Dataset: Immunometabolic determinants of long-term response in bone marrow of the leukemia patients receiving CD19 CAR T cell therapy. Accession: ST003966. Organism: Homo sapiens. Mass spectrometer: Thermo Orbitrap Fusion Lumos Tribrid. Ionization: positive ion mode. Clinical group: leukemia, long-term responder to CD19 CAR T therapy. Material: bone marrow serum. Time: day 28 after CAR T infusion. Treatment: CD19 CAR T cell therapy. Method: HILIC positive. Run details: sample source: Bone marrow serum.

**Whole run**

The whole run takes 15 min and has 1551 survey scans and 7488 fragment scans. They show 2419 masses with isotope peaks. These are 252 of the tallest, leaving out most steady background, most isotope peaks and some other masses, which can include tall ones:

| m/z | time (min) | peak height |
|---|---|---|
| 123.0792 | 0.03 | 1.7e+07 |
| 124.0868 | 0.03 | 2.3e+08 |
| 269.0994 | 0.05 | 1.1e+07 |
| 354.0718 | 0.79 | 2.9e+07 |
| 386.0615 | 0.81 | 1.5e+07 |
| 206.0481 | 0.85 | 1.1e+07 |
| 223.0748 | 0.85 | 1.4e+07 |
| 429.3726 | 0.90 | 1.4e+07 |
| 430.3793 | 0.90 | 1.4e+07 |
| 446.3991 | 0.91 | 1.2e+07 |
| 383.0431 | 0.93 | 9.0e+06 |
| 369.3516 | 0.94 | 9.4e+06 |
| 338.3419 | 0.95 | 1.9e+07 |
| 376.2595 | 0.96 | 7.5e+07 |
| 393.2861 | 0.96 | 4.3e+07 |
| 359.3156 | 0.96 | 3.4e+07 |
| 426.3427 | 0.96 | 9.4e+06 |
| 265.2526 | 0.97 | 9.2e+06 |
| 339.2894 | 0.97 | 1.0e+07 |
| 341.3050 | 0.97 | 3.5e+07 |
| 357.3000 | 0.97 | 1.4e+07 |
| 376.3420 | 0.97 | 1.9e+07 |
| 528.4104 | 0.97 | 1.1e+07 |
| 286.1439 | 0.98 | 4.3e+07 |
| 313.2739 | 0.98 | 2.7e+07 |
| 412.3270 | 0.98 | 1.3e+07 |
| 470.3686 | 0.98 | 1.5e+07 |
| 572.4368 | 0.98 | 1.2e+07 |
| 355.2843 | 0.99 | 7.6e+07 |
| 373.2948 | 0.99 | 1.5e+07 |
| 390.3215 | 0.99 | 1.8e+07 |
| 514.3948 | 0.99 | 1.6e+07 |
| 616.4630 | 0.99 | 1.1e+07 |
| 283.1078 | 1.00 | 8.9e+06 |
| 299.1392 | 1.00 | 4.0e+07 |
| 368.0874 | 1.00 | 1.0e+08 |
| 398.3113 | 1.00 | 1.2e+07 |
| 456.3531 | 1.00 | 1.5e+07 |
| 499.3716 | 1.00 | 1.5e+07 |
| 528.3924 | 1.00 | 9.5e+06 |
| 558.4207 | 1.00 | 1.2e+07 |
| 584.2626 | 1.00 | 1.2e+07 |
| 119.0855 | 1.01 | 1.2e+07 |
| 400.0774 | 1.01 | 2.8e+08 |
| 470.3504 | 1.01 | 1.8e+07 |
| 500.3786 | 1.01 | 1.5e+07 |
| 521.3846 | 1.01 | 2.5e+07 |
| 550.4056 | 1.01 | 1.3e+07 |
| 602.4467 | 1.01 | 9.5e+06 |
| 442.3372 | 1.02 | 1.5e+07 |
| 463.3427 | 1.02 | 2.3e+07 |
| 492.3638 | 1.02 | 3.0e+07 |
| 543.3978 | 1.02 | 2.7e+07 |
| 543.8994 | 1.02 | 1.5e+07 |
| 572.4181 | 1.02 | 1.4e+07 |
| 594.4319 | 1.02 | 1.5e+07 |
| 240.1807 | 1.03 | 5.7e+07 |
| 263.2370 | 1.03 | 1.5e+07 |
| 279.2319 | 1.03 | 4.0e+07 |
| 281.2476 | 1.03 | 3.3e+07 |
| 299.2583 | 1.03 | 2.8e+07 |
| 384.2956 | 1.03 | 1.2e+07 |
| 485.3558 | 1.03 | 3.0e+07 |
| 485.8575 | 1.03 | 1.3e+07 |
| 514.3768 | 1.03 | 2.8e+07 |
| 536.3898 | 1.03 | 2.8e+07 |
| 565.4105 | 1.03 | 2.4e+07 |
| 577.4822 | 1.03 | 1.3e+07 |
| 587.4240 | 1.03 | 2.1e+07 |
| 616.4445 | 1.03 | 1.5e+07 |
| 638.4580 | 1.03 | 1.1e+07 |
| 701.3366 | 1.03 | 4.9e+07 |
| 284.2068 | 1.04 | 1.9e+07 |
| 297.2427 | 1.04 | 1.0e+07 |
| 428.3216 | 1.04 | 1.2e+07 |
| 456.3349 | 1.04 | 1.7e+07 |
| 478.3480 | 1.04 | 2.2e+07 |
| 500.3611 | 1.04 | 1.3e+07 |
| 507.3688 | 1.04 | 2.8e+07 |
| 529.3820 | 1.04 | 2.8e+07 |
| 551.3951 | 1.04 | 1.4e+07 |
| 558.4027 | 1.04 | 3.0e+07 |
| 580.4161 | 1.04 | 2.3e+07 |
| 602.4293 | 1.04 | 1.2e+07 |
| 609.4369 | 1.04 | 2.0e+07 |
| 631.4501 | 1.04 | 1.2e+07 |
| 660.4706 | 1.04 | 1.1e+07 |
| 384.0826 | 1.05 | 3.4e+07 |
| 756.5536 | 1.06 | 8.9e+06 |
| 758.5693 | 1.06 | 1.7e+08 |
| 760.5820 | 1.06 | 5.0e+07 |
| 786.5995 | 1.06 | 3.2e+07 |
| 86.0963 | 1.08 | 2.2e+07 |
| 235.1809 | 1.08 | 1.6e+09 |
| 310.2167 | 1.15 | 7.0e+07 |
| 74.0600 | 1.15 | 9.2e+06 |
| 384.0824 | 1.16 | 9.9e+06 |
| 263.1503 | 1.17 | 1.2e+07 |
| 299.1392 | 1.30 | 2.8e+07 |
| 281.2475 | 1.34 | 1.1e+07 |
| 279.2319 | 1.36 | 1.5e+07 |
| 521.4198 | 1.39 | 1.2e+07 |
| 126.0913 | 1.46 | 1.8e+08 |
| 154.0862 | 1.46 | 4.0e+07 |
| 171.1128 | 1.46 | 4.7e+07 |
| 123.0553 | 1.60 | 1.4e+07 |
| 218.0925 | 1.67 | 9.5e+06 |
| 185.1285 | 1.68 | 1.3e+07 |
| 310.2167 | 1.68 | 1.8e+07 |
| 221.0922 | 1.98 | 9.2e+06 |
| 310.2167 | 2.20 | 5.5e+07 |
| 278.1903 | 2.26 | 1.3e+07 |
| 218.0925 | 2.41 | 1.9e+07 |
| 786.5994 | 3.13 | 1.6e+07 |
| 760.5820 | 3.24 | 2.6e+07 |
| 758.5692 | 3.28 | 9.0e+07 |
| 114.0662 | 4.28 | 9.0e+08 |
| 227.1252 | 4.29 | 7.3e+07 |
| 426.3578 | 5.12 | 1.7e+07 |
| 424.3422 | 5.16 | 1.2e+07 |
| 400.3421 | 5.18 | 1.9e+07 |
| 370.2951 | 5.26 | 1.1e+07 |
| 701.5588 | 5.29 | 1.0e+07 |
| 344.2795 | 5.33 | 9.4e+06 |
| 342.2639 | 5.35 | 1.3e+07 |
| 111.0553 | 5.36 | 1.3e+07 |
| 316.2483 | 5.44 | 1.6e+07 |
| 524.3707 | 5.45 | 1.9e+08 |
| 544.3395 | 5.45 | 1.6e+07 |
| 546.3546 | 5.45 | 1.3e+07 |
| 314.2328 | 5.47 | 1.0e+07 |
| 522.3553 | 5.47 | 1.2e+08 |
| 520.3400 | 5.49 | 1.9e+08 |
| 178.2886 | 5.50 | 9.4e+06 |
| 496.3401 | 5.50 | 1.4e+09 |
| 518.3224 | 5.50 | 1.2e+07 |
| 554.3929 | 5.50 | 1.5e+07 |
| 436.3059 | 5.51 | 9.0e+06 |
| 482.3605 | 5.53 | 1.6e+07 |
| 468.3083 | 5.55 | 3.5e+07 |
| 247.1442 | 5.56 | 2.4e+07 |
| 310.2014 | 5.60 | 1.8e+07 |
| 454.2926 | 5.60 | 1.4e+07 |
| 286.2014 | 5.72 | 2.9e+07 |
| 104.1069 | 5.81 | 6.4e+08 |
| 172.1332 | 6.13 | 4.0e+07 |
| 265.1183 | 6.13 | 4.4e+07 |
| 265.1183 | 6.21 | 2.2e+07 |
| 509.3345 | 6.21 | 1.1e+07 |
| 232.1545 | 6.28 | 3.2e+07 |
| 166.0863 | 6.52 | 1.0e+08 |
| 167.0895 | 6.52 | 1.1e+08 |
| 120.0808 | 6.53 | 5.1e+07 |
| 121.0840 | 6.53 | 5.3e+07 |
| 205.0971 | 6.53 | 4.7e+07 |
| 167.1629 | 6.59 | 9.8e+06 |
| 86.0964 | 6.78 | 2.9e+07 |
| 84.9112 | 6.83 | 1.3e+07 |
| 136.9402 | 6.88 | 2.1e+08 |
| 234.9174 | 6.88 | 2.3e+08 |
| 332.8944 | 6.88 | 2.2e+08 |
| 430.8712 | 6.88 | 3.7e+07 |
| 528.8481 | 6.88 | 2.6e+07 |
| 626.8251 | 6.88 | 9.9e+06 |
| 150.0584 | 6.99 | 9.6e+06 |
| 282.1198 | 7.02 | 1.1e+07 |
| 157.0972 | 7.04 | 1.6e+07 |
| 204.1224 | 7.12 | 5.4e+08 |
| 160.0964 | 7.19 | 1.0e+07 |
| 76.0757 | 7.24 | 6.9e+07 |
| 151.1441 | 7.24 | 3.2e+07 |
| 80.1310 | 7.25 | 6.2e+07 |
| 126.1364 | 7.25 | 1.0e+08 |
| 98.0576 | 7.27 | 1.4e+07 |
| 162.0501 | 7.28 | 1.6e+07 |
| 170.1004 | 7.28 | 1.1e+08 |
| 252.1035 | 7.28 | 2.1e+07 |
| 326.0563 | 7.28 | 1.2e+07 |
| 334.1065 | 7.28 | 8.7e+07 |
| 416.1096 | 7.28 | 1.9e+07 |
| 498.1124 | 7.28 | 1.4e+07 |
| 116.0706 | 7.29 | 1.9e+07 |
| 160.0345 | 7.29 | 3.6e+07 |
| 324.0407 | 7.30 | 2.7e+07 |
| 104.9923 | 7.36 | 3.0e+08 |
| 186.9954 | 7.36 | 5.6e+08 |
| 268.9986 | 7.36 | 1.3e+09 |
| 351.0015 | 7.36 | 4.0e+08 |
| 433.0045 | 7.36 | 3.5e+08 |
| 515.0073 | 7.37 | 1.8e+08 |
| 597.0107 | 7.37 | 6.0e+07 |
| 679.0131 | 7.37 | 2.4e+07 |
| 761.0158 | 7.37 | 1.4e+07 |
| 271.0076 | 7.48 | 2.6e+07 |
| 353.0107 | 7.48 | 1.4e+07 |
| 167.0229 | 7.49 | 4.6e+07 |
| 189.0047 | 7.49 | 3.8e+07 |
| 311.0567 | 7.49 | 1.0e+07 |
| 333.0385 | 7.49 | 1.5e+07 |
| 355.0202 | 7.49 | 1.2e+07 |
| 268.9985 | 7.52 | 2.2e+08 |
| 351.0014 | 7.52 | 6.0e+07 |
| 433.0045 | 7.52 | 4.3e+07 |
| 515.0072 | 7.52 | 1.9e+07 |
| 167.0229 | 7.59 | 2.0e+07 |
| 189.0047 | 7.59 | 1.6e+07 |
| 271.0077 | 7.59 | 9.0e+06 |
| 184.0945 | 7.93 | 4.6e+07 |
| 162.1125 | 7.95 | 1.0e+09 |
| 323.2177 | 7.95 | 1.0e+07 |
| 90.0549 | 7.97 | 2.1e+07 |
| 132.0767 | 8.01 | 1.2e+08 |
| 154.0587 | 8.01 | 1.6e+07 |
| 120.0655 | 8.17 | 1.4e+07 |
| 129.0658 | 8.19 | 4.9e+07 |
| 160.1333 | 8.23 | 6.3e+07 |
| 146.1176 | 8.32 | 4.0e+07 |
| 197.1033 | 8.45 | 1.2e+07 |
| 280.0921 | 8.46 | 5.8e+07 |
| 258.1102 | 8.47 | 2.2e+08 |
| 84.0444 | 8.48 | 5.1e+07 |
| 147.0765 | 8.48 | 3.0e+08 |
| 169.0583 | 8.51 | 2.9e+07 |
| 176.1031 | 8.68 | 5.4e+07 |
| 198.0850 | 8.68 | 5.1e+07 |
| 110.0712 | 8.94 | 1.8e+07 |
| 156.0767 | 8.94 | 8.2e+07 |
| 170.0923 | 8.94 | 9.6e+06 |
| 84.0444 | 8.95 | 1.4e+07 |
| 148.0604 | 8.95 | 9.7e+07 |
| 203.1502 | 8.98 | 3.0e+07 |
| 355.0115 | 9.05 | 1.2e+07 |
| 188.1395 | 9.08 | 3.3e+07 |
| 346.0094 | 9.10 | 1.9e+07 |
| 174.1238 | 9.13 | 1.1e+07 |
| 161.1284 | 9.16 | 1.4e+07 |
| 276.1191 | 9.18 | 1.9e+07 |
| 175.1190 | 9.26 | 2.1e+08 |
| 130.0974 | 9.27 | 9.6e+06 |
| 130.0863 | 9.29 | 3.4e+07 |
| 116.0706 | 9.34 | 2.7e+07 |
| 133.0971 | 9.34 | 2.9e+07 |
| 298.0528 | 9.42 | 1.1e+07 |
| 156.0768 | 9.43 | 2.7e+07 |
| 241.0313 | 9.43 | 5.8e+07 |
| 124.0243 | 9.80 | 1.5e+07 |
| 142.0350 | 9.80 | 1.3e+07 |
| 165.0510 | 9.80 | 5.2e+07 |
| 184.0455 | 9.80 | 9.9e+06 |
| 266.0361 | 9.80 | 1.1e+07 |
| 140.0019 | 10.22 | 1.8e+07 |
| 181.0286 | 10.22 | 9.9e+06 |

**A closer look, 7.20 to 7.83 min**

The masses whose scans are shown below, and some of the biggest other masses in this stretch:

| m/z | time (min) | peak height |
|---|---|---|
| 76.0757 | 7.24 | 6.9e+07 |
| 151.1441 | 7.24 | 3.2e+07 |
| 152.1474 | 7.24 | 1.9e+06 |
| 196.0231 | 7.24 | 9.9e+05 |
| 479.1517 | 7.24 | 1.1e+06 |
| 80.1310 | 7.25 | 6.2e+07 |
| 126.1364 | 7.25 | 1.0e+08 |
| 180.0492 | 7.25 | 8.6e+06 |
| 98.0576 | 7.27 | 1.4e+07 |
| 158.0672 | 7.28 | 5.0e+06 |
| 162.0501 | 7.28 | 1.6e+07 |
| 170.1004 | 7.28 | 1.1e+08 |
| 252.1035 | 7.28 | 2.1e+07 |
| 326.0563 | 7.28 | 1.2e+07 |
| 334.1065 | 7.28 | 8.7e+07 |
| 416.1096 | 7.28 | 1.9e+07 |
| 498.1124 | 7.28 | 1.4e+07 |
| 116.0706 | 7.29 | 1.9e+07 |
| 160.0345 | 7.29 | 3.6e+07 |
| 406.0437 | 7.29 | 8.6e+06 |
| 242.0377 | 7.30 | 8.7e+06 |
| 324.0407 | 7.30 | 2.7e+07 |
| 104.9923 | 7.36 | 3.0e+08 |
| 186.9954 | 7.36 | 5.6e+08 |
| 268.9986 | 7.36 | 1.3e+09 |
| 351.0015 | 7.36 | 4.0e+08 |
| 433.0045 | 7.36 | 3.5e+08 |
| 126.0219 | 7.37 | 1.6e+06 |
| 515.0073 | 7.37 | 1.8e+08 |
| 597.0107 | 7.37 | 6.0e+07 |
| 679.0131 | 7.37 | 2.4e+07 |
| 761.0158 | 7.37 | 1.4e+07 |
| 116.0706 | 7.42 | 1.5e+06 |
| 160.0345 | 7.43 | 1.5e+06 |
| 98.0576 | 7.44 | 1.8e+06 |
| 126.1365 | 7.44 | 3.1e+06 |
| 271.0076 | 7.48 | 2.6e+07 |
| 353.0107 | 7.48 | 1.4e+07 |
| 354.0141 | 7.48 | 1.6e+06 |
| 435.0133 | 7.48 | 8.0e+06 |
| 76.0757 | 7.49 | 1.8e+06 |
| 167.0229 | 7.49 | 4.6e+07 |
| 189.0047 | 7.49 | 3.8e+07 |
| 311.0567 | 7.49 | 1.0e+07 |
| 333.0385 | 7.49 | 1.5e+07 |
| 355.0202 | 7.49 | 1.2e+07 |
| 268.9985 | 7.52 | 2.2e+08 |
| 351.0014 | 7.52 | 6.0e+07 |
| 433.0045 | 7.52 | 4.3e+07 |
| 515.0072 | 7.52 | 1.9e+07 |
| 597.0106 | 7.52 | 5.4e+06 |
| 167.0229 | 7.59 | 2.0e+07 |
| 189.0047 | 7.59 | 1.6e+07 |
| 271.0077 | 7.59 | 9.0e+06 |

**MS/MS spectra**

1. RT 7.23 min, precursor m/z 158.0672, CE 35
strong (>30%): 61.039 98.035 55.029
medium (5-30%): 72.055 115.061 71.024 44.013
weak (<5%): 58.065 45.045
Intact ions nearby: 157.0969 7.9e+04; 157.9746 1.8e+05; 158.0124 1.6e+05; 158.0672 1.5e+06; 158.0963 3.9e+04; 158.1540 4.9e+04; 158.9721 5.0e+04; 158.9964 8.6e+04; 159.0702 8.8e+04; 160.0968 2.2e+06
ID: Likely formula C4H7N5O2 ([M+H]+, ion C4H8N5O2+).
Possible structures for C4H7N5O2 [M+H]+ (probability):
- NC(=O)NC1N=CNC(=O)N1 (in silico), p=0.10
- NC(=O)NC1NC(=O)N=C1N (in silico), p=0.04
- O=C1NNC2NC(=O)NC2N1 (in silico), p=0.03
- not listed, p=0.83
Annotated peaks:
- 98.035 C3H4N3O+ loss of CH4N2O
- 71.024 C2H3N2O+ loss of C2H5N3O
- 55.029 C2H3N2+
- 44.013 CH2NO+

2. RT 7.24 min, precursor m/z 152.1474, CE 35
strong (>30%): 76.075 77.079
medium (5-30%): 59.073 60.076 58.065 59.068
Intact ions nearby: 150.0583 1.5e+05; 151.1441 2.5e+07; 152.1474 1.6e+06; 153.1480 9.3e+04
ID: Composition C6H19N2O2+; not identified further. The selected precursor is its M+1 isotope peak.

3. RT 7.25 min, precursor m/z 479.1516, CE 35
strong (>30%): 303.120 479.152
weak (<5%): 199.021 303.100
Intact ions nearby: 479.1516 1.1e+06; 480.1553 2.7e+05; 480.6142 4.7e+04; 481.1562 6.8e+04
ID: Likely formula C21H28O11 ([M+Na]+, ion C21H28NaO11+).
Annotated peaks:
- 479.152 C21H28NaO11+ (precursor)
- 303.120 C15H20NaO5+

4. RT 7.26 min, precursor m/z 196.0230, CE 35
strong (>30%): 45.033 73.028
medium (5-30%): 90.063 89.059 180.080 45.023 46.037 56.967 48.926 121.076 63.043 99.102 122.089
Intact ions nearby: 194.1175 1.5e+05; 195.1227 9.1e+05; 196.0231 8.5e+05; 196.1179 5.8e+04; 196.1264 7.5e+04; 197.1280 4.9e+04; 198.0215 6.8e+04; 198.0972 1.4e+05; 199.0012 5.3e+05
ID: Likely formula C4H7N5O2 ([M+K]+, ion C4H7KN5O2+). Another ion of the same compound would help confirm this.

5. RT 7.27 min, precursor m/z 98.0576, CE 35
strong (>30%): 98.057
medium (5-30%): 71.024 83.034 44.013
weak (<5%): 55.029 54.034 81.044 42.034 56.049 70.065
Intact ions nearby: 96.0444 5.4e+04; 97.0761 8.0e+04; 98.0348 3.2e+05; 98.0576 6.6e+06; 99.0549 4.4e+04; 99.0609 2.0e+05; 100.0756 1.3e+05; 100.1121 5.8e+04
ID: Composition C3H9NNaO+; not identified further. Another ion of the same compound would help confirm this.

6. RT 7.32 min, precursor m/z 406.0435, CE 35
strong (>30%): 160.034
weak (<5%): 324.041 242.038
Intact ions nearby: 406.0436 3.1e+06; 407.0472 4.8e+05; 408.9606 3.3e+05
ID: Likely Pantoprazole sulfide, COc1ccnc(CSc2nc3ccc(OC(F)F)cc3[nH]2)c1OC (C16H15F2N3O3S, [M+K]+). Another ion of the same compound would help confirm this.

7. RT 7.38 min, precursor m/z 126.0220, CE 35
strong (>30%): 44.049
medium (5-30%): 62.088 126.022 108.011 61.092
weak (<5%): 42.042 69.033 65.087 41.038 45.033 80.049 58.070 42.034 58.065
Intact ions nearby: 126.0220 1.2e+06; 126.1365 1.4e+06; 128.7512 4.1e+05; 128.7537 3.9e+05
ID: C2H7NO3S, seen as [M+H]+; assigned to Taurine, NCCS(=O)(=O)O. Class: Organic sulfonic acids and derivatives.
Possible structures for C2H7NO3S [M+H]+ (probability):
- Taurine, NCCS(=O)(=O)O, p=0.96
- not listed, p=0.04
Annotated peaks:
- 126.022 C2H8NO3S+ (precursor)
- 108.011 C2H6NO2S+ loss of H2O
- 44.049 C2H6N+ loss of H2O3S

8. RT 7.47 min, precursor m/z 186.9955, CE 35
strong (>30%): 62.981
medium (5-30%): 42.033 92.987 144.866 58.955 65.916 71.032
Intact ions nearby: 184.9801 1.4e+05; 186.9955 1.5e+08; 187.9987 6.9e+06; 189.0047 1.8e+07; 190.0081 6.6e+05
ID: Reads as inorganic or metal-containing ion.

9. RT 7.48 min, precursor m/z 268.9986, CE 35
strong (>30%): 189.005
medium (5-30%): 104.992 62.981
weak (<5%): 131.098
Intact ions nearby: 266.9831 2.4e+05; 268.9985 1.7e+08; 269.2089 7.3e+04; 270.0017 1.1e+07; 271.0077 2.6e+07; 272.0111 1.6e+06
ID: Likely salt cluster ion: C6H9O6Na4+. This scan alone may not settle the call.

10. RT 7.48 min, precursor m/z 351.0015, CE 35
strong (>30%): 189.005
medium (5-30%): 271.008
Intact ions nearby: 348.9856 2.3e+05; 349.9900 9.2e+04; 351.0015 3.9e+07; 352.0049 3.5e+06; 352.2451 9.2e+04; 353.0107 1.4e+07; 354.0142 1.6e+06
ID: Likely salt cluster ion: C8H12O8Na5+. This scan alone may not settle the call.

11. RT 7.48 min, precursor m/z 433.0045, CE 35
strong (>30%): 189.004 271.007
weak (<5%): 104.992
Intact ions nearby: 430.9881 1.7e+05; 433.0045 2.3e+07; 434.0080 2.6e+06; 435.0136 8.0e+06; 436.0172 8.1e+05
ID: Likely salt cluster ion: C10H15O10Na6+. This scan alone may not settle the call.

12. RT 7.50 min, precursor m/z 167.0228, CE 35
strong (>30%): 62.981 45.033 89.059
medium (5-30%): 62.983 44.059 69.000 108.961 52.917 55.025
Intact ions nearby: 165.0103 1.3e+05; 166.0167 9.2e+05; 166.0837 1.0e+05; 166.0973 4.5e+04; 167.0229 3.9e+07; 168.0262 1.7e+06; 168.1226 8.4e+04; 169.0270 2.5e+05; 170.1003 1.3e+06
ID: By mass alone: 89.059 C4H9O2+, 45.033 C2H5O+.

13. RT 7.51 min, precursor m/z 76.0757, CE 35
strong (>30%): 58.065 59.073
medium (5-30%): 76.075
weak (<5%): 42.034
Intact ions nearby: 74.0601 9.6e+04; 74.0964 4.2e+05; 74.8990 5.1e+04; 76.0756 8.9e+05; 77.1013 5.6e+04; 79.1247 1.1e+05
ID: Likely Trimethylamine N-oxide, C[N+](C)(C)[O-] (C3H9NO, [M+H]+). Class: Organonitrogen compounds.
Possible structures for C3H9NO [M+H]+ (probability):
- Trimethylamine N-oxide, C[N+](C)(C)[O-], p=0.90
- not listed, p=0.10
Annotated peaks:
- 76.075 C3H10NO+ (precursor)
- 58.065 C3H8N+ loss of H2O

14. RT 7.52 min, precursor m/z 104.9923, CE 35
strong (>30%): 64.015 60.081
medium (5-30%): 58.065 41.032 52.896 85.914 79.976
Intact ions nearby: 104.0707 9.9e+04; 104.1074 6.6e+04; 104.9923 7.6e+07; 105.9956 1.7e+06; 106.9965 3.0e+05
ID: Unknown.

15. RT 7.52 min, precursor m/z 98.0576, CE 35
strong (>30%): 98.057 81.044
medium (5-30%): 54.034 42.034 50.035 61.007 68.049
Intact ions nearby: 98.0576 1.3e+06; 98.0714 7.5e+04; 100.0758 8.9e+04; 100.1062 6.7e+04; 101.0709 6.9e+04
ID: Composition C3H9NNaO+; not identified further. Another ion of the same compound would help confirm this.

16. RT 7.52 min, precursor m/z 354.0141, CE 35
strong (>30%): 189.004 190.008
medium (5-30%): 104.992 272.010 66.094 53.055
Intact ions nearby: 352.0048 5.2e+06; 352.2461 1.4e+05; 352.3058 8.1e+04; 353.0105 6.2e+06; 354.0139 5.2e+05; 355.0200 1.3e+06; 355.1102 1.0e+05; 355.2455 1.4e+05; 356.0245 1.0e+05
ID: Unassigned.

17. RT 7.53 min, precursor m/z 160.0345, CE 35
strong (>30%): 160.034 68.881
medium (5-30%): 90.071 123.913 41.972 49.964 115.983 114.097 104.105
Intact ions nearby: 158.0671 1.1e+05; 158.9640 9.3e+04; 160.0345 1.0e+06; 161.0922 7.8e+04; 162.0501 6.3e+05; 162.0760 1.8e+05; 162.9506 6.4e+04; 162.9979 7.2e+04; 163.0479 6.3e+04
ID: Reads as inorganic or metal-containing ion.

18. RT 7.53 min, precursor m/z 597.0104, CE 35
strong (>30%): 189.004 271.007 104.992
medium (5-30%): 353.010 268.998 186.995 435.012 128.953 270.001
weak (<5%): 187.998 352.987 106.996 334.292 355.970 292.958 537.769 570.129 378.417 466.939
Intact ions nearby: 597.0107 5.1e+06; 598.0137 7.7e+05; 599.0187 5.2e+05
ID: Likely salt cluster ion: C14H21O14Na8+. This scan alone may not settle the call.

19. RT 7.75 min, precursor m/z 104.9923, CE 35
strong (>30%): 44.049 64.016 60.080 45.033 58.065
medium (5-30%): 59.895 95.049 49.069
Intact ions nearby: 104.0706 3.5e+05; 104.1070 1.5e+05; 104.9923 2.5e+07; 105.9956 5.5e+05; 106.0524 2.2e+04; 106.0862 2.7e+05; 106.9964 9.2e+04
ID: No annotation.

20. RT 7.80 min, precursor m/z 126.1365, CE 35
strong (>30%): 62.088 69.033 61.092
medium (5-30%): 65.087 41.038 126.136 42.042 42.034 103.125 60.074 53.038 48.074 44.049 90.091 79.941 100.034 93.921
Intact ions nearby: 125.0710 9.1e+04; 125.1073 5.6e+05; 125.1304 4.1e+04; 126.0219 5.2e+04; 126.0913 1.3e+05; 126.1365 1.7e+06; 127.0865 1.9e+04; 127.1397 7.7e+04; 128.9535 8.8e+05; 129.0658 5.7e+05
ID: No confident match or formula.

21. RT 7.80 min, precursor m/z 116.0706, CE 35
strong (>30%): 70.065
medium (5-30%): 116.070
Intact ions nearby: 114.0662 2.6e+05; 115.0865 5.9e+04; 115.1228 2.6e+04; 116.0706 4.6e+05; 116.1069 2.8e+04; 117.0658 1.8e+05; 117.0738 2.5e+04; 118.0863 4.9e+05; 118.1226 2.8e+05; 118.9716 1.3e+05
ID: Likely formula C5H9NO2 ([M+H]+, ion C5H10NO2+). Class: Carboxylic acids and derivatives.
Possible structures for C5H9NO2 [M+H]+ (probability):
- Proline, O=C(O)C1CCCN1, p=0.32
- not listed, p=0.68
Annotated peaks:
- 116.070 C5H10NO2+ (precursor)
- 70.065 C4H8N+ loss of CH2O2

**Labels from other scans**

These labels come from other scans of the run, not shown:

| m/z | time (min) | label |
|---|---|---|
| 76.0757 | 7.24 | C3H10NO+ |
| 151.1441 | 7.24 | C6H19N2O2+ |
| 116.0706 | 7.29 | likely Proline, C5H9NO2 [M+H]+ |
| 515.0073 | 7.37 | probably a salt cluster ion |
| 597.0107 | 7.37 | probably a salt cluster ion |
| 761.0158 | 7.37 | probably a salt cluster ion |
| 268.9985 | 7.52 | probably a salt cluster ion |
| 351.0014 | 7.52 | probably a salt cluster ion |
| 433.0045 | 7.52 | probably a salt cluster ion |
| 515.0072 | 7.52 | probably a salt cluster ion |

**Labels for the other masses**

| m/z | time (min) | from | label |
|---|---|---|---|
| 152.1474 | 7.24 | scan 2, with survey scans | probably an isotope peak of 151.1441 |
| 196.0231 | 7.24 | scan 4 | probably C4H7N5O2 [M+K]+ |
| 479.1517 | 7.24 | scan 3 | probably C21H28O11 [M+Na]+ |
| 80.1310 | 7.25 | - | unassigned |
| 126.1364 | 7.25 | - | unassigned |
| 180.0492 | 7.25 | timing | probably [M+Na]+ of the molecule that gives 196.0231 (C4H7N5O2) |
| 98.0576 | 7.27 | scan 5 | probably C3H9NNaO+ |
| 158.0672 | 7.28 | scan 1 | probably C4H7N5O2 [M+H]+ |
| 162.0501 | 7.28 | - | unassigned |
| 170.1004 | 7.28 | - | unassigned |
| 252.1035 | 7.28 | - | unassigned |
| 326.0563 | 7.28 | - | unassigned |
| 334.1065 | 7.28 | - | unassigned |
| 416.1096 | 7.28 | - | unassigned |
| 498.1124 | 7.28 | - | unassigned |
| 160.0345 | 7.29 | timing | probably [M+2Na-H]+ of the molecule that gives 116.0706 (likely Proline) |
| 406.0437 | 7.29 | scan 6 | likely Pantoprazole sulfide, C16H15F2N3O3S [M+K]+ |
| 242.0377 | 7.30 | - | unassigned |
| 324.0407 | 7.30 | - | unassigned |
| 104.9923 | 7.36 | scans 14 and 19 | unassigned |
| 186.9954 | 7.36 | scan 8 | probably an inorganic or metal-containing ion |
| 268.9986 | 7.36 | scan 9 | probably a salt cluster ion |
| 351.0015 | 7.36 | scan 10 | probably a salt cluster ion |
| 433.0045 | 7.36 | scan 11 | probably a salt cluster ion |
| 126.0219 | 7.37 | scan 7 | Taurine, C2H7NO3S [M+H]+ |
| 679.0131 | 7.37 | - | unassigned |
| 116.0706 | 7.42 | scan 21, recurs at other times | probably C5H9NO2 [M+H]+ (perhaps background, or a peak's tail) |
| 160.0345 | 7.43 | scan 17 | probably an inorganic or metal-containing ion |
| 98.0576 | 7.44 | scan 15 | probably C3H9NNaO+ |
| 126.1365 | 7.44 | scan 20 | unassigned |
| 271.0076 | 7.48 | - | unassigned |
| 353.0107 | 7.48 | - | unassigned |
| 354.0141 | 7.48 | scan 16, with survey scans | probably an isotope peak of 353.0107 |
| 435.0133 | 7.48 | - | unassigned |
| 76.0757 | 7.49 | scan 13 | likely Trimethylamine N-oxide, C3H9NO [M+H]+ |
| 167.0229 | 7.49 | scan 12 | unassigned |
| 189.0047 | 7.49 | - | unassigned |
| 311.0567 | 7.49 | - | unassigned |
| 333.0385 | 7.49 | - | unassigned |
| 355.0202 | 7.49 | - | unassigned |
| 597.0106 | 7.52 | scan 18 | probably a salt cluster ion |
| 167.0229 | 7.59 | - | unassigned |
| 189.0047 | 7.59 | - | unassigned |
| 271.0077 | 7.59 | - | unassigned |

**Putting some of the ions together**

- At 7.24 min, 2 masses probably come from one molecule, C4H7N5O2: 196.0231 [M+K]+ and 180.0492 [M+Na]+.
- At 7.29 min, 2 masses probably come from one molecule, likely Proline (C5H9NO2): 116.0706 [M+H]+ and 160.0345 [M+2Na-H]+.